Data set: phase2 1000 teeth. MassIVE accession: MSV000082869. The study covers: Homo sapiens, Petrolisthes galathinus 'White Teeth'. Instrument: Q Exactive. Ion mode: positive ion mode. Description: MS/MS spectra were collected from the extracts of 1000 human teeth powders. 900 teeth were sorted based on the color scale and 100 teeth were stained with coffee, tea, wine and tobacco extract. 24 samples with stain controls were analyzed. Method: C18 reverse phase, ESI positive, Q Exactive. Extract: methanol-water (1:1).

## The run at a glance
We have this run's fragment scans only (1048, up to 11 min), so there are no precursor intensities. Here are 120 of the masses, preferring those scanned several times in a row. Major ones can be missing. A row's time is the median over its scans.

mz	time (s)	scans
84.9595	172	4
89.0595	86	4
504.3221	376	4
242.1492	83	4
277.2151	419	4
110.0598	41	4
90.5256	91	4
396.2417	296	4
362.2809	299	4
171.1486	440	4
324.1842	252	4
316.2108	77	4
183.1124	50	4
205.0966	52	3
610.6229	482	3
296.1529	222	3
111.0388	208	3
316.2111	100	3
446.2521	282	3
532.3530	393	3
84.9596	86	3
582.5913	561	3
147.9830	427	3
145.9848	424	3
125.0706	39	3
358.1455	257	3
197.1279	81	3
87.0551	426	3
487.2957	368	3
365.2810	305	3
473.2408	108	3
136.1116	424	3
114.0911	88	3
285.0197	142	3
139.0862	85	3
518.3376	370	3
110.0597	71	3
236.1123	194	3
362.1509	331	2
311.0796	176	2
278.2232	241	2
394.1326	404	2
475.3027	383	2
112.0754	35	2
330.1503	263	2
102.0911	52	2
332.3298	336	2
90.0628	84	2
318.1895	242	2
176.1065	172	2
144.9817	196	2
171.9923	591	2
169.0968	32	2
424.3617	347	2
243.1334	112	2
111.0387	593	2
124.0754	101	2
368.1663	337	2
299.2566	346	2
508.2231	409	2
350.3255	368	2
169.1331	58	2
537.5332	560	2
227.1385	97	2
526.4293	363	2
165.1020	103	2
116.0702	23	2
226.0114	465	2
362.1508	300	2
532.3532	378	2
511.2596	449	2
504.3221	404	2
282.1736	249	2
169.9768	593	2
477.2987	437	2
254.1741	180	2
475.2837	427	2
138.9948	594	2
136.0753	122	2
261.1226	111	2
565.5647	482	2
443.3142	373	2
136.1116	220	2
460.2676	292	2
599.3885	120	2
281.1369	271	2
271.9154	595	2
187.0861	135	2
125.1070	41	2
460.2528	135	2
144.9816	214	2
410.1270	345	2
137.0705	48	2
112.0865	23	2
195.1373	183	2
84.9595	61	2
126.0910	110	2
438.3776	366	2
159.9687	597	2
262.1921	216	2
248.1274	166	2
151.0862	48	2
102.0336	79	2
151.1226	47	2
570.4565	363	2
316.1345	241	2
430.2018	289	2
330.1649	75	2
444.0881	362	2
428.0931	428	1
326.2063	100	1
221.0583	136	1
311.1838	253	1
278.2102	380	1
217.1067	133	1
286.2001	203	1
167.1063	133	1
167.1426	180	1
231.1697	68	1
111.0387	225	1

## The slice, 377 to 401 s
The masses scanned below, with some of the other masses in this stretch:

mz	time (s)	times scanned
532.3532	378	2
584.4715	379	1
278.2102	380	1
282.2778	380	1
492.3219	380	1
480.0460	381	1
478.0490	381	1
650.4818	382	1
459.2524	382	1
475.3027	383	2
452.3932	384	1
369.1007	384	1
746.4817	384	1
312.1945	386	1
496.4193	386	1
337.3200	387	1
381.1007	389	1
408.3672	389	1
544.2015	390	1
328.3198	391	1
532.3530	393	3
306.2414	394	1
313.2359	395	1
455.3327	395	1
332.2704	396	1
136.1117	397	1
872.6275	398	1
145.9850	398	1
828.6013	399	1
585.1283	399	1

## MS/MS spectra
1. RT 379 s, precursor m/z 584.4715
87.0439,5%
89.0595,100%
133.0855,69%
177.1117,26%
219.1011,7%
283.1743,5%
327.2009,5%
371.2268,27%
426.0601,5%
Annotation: [M+NH4]+ of C30H62O9; a weak lead is CCCCCCCCCCCCCCOCCOCCOCCOCCOCCOCCOCCOCCO or something close to it. Estimated probability 0.59.
Annotated peaks: m/z 87.0439 C4H7O2+; m/z 89.0595 C4H9O2+; m/z 133.0855 C6H13O3+; m/z 177.1117 C8H17O4+; m/z 219.1011 C13H15O3+; m/z 283.1743 C12H27O7+; m/z 327.2009 C14H31O8+; m/z 371.2268 C16H35O9+

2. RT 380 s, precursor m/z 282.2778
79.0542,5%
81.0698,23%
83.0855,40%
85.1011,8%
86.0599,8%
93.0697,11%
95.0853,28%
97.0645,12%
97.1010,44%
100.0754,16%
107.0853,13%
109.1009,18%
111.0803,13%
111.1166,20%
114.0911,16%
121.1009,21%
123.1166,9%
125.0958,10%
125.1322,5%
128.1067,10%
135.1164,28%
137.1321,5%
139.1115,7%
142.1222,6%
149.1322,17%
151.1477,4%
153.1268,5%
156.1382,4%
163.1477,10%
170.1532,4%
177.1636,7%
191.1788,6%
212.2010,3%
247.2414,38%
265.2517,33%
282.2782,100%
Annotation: A weak lead: FA 18:1 amide, C18H35NO, [M+H]+. Estimated probability 0.52.
Annotated peaks: m/z 79.0542 C6H7+; m/z 81.0698 C6H9+; m/z 83.0855 C6H11+; m/z 85.1011 C6H13+; m/z 86.0599 C4H8NO+; m/z 93.0697 C7H9+; m/z 95.0853 C7H11+; m/z 97.0645 C6H9O+; m/z 97.1010 C7H13+; m/z 100.0754 C5H10NO+; m/z 107.0853 C8H11+; m/z 109.1009 C8H13+; m/z 111.0803 C7H11O+; m/z 111.1166 C8H15+; m/z 114.0911 C6H12NO+; m/z 121.1009 C9H13+; m/z 123.1166 C9H15+; m/z 125.0958 C8H13O+; m/z 125.1322 C9H17+; m/z 128.1067 C7H14NO+; m/z 135.1164 C10H15+; m/z 137.1321 C10H17+; m/z 139.1115 C9H15O+; m/z 142.1222 C8H16NO+; m/z 149.1322 C11H17+; m/z 151.1477 C11H19+; m/z 153.1268 C10H17O+; m/z 156.1382 C9H18NO+; m/z 170.1532 C10H20NO+; m/z 212.2010 C13H26NO+; m/z 247.2414 C18H31+; m/z 265.2517 C18H33O+; m/z 282.2782 C18H36NO+ precursor

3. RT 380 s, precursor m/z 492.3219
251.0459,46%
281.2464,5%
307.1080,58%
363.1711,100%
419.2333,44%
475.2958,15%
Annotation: Tentatively bis(2,4-ditert-butylphenyl) hydrogen phosphate, CC(C)(C)c1ccc(OP(=O)(O)Oc2ccc(C(C)(C)C)cc2C(C)(C)C)c(C(C)(C)C)c1 (C28H43O4P, [M+NH4]+). Estimated probability 0.63.
Annotated peaks: m/z 251.0459 C12H12O4P+; m/z 307.1080 C16H20O4P+; m/z 363.1711 C20H28O4P+; m/z 419.2333 C24H36O4P+; m/z 475.2958 C28H44O4P+
Candidates for C28H43O4P [M+NH4]+, with the chance of each: bis(2,4-ditert-butylphenyl) hydrogen phosphate, CC(C)(C)c1ccc(OP(=O)(O)Oc2ccc(C(C)(C)C)cc2C(C)(C)C)c(C(C)(C)C)c1 (0.63); bis(2,6-ditert-butylphenyl) hydrogen phosphate, CC(C)(C)c1cccc(C(C)(C)C)c1OP(=O)(O)Oc1c(C(C)(C)C)cccc1C(C)(C)C (0.04); bis(3,5-ditert-butylphenyl) hydrogen phosphate, CC(C)(C)c1cc(OP(=O)(O)Oc2cc(C(C)(C)C)cc(C(C)(C)C)c2)cc(C(C)(C)C)c1 (0.03); something else (0.30)

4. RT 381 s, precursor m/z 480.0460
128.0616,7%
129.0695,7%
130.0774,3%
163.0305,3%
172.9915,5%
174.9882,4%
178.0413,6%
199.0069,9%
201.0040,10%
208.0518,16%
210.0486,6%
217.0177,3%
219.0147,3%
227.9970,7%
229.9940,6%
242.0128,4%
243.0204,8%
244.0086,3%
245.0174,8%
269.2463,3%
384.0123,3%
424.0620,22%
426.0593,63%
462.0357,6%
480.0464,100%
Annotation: Reads as metal adduct ion. Estimated probability 0.51.

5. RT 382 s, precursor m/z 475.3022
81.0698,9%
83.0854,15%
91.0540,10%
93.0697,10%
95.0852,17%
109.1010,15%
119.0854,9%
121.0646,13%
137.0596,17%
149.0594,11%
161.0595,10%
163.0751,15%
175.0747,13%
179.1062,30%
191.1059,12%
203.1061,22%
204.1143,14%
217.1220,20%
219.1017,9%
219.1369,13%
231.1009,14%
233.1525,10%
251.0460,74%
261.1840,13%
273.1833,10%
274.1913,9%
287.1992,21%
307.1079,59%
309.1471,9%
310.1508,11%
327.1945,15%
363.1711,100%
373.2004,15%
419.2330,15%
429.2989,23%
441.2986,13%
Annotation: Mass differences fit CH2O2 to 429.2989. Fragments with one fitting formula: 121.0646 C8H9O+, 119.0854 C9H11+, 109.1010 C8H13+, 95.0852 C7H11+, 93.0697 C7H9+, 91.0540 C7H7+, 83.0854 C6H11+, 81.0698 C6H9+. No formula scored well. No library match.

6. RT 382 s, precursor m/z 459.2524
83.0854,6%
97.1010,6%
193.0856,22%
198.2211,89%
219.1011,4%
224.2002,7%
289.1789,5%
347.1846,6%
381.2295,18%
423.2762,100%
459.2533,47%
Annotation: Mass differences fit HCl to 423.2762. Fragments with one fitting formula: 97.1010 C7H13+, 83.0854 C6H11+. No formula scored well. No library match.

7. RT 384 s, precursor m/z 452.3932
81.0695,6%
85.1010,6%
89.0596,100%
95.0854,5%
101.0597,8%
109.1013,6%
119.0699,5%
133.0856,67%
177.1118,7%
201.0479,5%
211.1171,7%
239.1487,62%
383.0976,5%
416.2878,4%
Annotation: Likely CCCCCCCCCCCCCCOCCOCCOCCOCCOCCO or a close isomer (C24H50O6, [M+NH4]+). Estimated probability 0.72.
Annotated peaks: m/z 81.0695 C6H9+; m/z 85.1010 C6H13+; m/z 95.0854 C7H11+; m/z 101.0597 C5H9O2+; m/z 109.1013 C8H13+; m/z 119.0699 C5H11O3+; m/z 211.1171 C8H19O6+; m/z 239.1487 C10H23O6+

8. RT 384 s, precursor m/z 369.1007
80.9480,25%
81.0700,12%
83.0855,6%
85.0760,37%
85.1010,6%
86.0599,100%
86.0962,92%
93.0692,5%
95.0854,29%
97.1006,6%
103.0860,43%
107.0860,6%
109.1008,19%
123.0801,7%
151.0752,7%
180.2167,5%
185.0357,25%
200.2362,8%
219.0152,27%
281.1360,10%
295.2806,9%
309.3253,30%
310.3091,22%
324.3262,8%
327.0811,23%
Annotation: Fragments with one fitting formula: 123.0801 C8H11O+, 109.1008 C8H13+, 107.0860 C8H11+, 103.0860 C4H11N2O+, 97.1006 C7H13+, 95.0854 C7H11+, 93.0692 C7H9+, 86.0962 C5H12N+, 86.0599 C4H8NO+, 85.1010 C6H13+, 85.0760 C4H9N2+, 83.0855 C6H11+, 81.0700 C6H9+. Possible markers: 86.0962 (leucine or isoleucine immonium). No formula scored well. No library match.

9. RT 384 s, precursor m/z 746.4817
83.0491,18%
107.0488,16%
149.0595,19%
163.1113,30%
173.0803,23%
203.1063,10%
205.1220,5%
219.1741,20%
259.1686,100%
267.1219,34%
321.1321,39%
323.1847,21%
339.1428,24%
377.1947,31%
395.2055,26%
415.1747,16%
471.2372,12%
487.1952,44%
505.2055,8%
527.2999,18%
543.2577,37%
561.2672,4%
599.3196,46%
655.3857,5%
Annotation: Ion C42H68NO10+, likely [M+NH4]+ of C42H64O10; structure open. Estimated probability 0.88. Class: Benzene and substituted derivatives.
Annotated peaks: m/z 83.0491 C5H7O+; m/z 107.0488 C7H7O+; m/z 149.0595 C9H9O2+; m/z 163.1113 C11H15O+; m/z 173.0803 C8H13O4+; m/z 203.1063 C13H15O2+; m/z 205.1220 C13H17O2+; m/z 219.1741 C15H23O+; m/z 259.1686 C17H23O2+; m/z 267.1219 C14H19O5+; m/z 321.1321 C17H21O6+; m/z 323.1847 C18H27O5+; m/z 339.1428 C17H23O7+; m/z 377.1947 C21H29O6+; m/z 395.2055 C21H31O7+; m/z 415.1747 C23H27O7+; m/z 471.2372 C27H35O7+; m/z 505.2055 C26H33O10+; m/z 527.2999 C31H43O7+; m/z 561.2672 C30H41O10+
Candidates for C42H64O10 [M+NH4]+, with the chance of each: CC(C)(C)c1cc(CCC(=O)OCC(CO)(COC(=O)CCO)COC(=O)CCc2cc(C(C)(C)C)c(O)c(C(C)(C)C)c2)cc(C(C)(C)C)c1O (in silico) (0.06); CC(C)(C)c1cc(CCC(=O)OCC(CO)(COCCC(=O)O)COC(=O)CCc2cc(C(C)(C)C)c(O)c(C(C)(C)C)c2)cc(C(C)(C)C)c1O (in silico) (0.06); something else (0.88)

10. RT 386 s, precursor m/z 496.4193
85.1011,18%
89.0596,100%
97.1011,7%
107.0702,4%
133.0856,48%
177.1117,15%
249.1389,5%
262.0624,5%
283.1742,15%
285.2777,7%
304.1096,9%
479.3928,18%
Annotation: [M+NH4]+ of C26H54O7; a weak lead is 3,6,9,12,15,18-Hexaoxadotriacontan-1-ol, CCCCCCCCCCCCCCOCCOCCOCCOCCOCCOCCO or something close to it. Estimated probability 0.58. Class: Organooxygen compounds.
Annotated peaks: m/z 85.1011 C6H13+; m/z 97.1011 C7H13+; m/z 107.0702 C4H11O3+; m/z 283.1742 C12H27O7+; m/z 479.3928 C26H55O7+

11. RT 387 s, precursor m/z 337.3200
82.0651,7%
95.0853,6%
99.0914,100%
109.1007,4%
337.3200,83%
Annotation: The ion is C21H41N2O+. Estimated probability 1.00.
Annotated peaks: m/z 82.0651 C5H8N+; m/z 95.0853 C7H11+; m/z 99.0914 C5H11N2+; m/z 109.1007 C8H13+; m/z 337.3200 C21H41N2O+ precursor

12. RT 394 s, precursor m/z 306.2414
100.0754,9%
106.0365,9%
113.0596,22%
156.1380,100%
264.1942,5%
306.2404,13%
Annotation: The ion is C19H32NO2+. Estimated probability 0.99.
Annotated peaks: m/z 100.0754 C5H10NO+; m/z 113.0596 C6H9O2+; m/z 156.1380 C9H18NO+; m/z 264.1942 C16H26NO2+; m/z 306.2404 C19H32NO2+ precursor

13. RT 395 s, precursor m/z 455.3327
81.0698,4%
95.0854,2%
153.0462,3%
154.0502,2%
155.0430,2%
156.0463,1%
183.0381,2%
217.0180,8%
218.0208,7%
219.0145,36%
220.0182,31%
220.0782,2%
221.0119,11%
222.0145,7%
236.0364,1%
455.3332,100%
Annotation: The ion is C24H48NaO6+. This ion alone may not settle the call.

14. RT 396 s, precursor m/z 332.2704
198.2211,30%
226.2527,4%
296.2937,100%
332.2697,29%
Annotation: Ion formula probably C19H39ClNO+. Estimated probability 0.52.
Annotated peaks: m/z 198.2211 C13H28N+; m/z 226.2527 C15H32N+; m/z 296.2937 C19H38NO+; m/z 332.2697 C19H39ClNO+ precursor
Candidates for C19H38ClNO [M+H]+, with the chance of each: N-(3-chloropropyl)hexadecanamide, CCCCCCCCCCCCCCCC(=O)NCCCCl (0.46); something else (0.54)

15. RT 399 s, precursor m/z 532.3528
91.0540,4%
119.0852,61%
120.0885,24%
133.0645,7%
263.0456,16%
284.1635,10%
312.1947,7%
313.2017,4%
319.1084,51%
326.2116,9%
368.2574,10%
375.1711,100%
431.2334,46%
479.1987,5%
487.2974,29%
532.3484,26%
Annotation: Ion formula probably C31H48NO6+. What was isolated is the M+2 isotope of that ion.

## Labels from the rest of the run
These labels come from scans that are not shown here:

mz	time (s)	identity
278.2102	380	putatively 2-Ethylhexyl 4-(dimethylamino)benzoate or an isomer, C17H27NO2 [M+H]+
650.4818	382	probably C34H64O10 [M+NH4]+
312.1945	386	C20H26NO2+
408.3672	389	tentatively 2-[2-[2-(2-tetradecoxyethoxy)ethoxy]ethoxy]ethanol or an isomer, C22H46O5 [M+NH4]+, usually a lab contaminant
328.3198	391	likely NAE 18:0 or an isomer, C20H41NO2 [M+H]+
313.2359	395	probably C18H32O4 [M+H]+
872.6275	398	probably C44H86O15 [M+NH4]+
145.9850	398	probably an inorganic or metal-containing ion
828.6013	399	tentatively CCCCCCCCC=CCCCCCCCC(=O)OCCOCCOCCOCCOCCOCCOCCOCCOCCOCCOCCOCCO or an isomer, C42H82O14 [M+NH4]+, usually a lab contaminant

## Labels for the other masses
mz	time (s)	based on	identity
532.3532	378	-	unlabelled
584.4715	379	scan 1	tentatively CCCCCCCCCCCCCCOCCOCCOCCOCCOCCOCCOCCOCCO or an isomer, C30H62O9 [M+NH4]+, usually a lab contaminant
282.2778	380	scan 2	tentatively FA 18:1 amide, C18H35NO [M+H]+, usually a lab contaminant
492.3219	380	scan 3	tentatively bis(2,4-ditert-butylphenyl) hydrogen phosphate, C28H43O4P [M+NH4]+, usually a lab contaminant
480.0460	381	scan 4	probably a metal adduct ion
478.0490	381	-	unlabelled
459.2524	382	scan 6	unlabelled
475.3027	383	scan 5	unlabelled
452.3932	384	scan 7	likely CCCCCCCCCCCCCCOCCOCCOCCOCCOCCO or an isomer, C24H50O6 [M+NH4]+, usually a lab contaminant
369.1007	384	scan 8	unlabelled
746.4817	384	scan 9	probably C42H64O10 [M+NH4]+
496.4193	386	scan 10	tentatively 3,6,9,12,15,18-Hexaoxadotriacontan-1-ol or an isomer, C26H54O7 [M+NH4]+, usually a lab contaminant
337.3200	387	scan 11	C21H41N2O+
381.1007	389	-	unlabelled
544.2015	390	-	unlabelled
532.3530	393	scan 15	perhaps an isotope peak of C31H48NO6+
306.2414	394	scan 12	C19H32NO2+
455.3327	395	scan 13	probably C24H48NaO6+
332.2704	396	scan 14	tentatively C19H39ClNO+
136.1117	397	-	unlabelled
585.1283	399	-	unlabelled